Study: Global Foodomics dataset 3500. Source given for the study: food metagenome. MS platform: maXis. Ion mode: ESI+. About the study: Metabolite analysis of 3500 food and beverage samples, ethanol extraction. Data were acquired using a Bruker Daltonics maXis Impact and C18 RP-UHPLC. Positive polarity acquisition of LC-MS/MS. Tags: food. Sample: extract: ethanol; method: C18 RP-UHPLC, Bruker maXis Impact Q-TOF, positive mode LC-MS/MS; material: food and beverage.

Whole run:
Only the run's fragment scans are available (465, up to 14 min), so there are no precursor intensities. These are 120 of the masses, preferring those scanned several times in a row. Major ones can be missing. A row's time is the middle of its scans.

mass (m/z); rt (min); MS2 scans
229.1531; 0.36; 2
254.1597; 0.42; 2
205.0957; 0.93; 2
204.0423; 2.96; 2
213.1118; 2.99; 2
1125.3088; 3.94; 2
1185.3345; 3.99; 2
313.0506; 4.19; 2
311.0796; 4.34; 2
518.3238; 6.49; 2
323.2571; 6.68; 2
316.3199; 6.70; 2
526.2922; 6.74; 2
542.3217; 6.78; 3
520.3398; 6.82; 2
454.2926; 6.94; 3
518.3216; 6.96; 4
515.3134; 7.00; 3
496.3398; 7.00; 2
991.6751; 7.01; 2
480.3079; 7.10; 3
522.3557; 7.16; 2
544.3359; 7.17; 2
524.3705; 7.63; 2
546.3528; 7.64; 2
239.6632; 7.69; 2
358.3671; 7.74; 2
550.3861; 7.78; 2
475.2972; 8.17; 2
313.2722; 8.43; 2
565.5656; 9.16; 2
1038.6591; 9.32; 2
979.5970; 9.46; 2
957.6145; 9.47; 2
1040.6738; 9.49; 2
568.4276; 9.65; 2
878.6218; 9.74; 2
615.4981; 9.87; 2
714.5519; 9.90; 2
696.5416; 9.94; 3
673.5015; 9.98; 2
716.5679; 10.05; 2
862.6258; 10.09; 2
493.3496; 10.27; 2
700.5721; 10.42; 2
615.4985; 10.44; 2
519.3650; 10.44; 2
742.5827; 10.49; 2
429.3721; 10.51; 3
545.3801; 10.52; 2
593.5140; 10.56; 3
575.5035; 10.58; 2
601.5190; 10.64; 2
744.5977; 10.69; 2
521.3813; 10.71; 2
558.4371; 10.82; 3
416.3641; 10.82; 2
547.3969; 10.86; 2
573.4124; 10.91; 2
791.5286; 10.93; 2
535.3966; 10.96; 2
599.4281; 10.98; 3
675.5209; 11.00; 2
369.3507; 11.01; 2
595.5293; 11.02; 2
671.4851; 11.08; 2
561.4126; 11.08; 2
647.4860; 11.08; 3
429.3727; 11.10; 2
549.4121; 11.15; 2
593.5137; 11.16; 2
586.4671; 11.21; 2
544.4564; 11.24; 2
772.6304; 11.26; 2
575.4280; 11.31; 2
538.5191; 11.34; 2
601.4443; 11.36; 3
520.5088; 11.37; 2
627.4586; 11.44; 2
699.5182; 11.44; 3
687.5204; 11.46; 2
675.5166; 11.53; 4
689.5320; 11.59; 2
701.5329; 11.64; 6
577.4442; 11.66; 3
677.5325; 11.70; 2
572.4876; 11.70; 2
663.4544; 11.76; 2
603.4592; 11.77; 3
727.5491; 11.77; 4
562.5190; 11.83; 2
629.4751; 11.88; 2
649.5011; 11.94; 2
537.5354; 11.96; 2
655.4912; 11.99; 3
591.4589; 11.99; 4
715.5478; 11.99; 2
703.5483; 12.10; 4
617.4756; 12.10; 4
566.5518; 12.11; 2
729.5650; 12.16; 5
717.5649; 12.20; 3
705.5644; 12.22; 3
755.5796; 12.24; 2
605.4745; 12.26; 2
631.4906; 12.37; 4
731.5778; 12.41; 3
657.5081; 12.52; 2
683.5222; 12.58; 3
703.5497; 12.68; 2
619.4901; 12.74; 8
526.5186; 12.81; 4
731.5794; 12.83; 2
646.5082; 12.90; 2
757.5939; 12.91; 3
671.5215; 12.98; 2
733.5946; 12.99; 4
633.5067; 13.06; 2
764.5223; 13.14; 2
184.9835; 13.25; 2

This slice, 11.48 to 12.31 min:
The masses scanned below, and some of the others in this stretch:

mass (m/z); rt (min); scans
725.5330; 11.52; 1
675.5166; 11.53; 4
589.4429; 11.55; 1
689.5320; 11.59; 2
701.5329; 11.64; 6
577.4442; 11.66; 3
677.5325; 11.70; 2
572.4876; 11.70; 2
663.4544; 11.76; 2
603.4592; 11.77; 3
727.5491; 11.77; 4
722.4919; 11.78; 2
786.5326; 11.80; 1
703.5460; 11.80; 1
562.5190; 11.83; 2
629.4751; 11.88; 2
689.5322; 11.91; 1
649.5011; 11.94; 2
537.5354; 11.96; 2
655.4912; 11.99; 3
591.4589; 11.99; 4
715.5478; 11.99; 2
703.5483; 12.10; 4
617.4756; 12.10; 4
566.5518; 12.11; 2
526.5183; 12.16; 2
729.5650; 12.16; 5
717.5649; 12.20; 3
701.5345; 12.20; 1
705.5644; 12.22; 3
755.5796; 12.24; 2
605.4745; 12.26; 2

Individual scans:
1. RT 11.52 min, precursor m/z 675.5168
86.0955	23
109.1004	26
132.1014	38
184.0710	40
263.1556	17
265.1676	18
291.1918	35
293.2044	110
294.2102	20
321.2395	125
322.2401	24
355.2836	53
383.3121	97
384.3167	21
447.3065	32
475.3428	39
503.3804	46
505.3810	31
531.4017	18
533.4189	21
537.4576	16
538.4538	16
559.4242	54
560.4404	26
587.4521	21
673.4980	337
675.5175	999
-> Small ions: 132.1014 C6H14NO2+, 109.1004 C8H13+, 86.0955 C5H12N+.

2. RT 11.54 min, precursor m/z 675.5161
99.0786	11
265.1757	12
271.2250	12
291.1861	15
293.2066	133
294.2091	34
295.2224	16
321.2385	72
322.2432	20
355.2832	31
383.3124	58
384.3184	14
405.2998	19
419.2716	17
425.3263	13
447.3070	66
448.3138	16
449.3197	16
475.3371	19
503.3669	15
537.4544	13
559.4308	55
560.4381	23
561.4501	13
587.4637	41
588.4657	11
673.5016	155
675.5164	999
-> Composition C39H72NaO7+; not identified further. Confidence 0.91. Class: Glycerolipids.
Peak assignments:
- 675.5164: C39H72NaO7+ (precursor)
- 561.4501: C35H61O5+
- 559.4308: C33H60NaO5+
- 503.3669: C29H52NaO5+
- 475.3371: C27H48NaO5+
- 447.3070: C25H44NaO5+
- 419.2716: C23H40NaO5+
- 355.2832: C21H39O4+
- 271.2250: C16H31O3+
- 99.0786: C6H11O+

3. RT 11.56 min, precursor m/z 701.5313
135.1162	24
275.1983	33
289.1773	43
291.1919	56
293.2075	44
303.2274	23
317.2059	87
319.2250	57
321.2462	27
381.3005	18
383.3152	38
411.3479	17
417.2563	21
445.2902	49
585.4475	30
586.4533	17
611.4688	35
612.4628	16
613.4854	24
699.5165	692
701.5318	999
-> Best ion formula, uncertain: C41H74NaO7+. A better scan would help confirm this.

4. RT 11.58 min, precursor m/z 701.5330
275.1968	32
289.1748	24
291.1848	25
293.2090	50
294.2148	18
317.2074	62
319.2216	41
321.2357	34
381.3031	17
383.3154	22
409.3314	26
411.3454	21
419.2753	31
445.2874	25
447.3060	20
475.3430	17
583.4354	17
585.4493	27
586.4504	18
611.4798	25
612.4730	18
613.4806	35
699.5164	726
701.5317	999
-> Best ion formula, uncertain: C41H74NaO7+. A better scan would help confirm this.

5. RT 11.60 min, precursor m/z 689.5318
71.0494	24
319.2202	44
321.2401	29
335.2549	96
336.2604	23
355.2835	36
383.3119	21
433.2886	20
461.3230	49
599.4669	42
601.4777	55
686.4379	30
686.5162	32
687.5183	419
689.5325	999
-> Best ion formula, uncertain: C40H74NaO7+.

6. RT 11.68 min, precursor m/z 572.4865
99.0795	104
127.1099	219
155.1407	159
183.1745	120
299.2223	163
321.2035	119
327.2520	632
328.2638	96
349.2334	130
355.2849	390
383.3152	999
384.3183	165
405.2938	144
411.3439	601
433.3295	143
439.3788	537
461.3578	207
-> Composition C33H66NO6+; not identified further.

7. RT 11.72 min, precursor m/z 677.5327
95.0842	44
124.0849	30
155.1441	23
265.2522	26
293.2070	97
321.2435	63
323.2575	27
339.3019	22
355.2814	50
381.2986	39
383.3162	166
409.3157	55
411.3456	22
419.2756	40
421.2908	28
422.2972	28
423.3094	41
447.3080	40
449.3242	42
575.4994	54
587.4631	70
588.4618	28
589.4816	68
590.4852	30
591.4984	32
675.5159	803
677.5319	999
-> Best ion formula, uncertain: C39H74NaO7+.

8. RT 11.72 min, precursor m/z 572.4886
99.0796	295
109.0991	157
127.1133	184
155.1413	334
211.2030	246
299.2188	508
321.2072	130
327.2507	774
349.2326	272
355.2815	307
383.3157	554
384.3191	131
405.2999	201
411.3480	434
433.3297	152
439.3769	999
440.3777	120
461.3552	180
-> Composition C33H66NO6+; not identified further. Confidence 1.00. Class: Glycerolipids.
Peak assignments:
- 355.2815: C21H39O4+
- 327.2507: C19H35O4+
- 299.2188: C17H31O4+
- 211.2030: C14H27O+
- 155.1413: C10H19O+
- 109.0991: C8H13+
- 99.0796: C6H11O+

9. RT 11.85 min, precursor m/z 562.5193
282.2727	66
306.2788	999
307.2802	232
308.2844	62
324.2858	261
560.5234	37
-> Best ion formula, uncertain: C36H68NO3+. A better scan would help confirm this.

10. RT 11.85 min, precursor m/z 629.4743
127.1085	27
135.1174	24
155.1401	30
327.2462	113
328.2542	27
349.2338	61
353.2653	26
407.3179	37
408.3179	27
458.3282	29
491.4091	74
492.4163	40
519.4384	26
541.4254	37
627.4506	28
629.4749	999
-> Best ion formula, uncertain: C37H66NaO6+. A better scan would help confirm this.

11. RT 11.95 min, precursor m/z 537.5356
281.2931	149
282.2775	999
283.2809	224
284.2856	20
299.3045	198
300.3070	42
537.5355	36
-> [M+H]+ of C34H68N2O2; a weak lead is N-[2-(hexadecanoylamino)ethyl]hexadecanamide, CCCCCCCCCCCCCCCC(=O)NCCNC(=O)CCCCCCCCCCCCCCC or something close to it. Confidence 0.68. Class: Fatty Acyls.
Peak assignments:
- 537.5355: C34H69N2O2+ (precursor)
- 299.3045: C18H39N2O+
- 282.2775: C18H36NO+
- 281.2931: C18H37N2+

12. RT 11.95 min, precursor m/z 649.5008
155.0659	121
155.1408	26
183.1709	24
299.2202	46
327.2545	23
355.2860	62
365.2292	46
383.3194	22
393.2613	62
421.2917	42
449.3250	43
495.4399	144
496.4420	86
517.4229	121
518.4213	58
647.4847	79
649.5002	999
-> Best ion formula, uncertain: C37H70NaO7+.
Peak assignments:
- 649.5002: C37H70NaO7+ (precursor)
- 495.4399: C31H59O4+
- 421.2917: C23H42NaO5+
- 365.2292: C19H34NaO5+
- 299.2202: C17H31O4+
- 155.1408: C10H19O+
- 155.0659: C6H12NaO3+

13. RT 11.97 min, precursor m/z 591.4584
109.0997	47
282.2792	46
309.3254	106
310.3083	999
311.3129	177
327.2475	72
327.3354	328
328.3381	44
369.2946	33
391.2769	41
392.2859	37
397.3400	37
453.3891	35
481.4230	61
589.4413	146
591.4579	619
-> Composition C34H64NaO6+; not identified further. A better scan would help confirm this. Some main peaks are unassigned, so the spectrum may be mixed.

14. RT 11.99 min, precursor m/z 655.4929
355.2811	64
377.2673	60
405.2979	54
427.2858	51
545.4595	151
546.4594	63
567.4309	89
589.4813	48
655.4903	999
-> Best ion formula, uncertain: C39H68NaO6+. Confidence 0.83. Class: Glycerolipids.
Peak assignments:
- 655.4903: C39H68NaO6+ (precursor)
- 589.4813: C37H65O5+ (C2H3NaO lost)
- 567.4309: C35H60NaO4+ (C4H8O2 lost)
- 405.2979: C25H41O4+
- 377.2673: C23H37O4+

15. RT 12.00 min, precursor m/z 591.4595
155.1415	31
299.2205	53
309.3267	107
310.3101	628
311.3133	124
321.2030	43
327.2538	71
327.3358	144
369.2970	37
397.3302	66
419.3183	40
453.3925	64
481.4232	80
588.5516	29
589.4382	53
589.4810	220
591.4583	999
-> Best ion formula, uncertain: C34H64NaO6+. A better scan would help confirm this. Some main peaks are unassigned, so the spectrum may be mixed.

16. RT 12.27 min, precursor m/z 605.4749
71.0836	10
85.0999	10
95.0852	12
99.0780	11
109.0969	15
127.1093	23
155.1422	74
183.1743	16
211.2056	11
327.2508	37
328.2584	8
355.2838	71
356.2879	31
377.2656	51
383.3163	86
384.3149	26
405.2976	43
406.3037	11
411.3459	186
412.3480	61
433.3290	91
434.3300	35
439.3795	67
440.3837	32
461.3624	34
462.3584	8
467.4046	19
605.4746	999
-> Best ion formula, uncertain: C35H66NaO6+.
Peak assignments:
- 605.4746: C35H66NaO6+ (precursor)
- 411.3459: C25H47O4+
- 377.2656: C21H38NaO4+
- 355.2838: C21H39O4+
- 327.2508: C19H35O4+
- 155.1422: C10H19O+
- 127.1093: C8H15O+
- 95.0852: C7H11+
- 85.0999: C6H13+
- 71.0836: C5H11+

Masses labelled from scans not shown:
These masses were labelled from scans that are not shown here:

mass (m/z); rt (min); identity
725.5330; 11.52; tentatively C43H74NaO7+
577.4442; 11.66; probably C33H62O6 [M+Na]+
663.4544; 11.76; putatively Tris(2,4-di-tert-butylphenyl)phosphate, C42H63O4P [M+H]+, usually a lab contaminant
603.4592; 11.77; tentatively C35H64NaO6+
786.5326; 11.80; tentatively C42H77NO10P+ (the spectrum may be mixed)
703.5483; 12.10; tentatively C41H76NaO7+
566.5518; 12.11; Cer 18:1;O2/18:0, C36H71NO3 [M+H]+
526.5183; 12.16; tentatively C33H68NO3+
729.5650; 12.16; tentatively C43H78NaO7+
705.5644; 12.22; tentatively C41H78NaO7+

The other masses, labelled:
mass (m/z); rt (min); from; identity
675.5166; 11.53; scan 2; C39H72NaO7+
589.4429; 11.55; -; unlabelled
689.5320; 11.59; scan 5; tentatively C40H74NaO7+
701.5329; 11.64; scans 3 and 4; tentatively C41H74NaO7+
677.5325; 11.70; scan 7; tentatively C39H74NaO7+
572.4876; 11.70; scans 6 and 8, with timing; probably [M+NH4]+ of the molecule that gives 577.4442 (C33H62O6)
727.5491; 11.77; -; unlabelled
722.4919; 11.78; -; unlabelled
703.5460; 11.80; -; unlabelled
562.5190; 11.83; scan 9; tentatively C36H68NO3+
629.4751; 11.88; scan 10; tentatively C37H66NaO6+
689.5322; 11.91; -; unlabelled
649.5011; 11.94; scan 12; tentatively C37H70NaO7+
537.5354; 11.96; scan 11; tentatively N-[2-(hexadecanoylamino)ethyl]hexadecanamide or an isomer, C34H68N2O2 [M+H]+, usually a lab contaminant
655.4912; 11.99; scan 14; tentatively C39H68NaO6+
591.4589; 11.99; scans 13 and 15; probably C34H64NaO6+ (the spectrum may be mixed)
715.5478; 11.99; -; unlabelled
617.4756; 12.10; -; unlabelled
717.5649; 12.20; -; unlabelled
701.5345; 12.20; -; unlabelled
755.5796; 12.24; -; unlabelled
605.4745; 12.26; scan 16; tentatively C35H66NaO6+

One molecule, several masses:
- At 11.66 min, 2 masses probably come from one molecule, C33H62O6: 577.4442 [M+Na]+ and 572.4876 [M+NH4]+.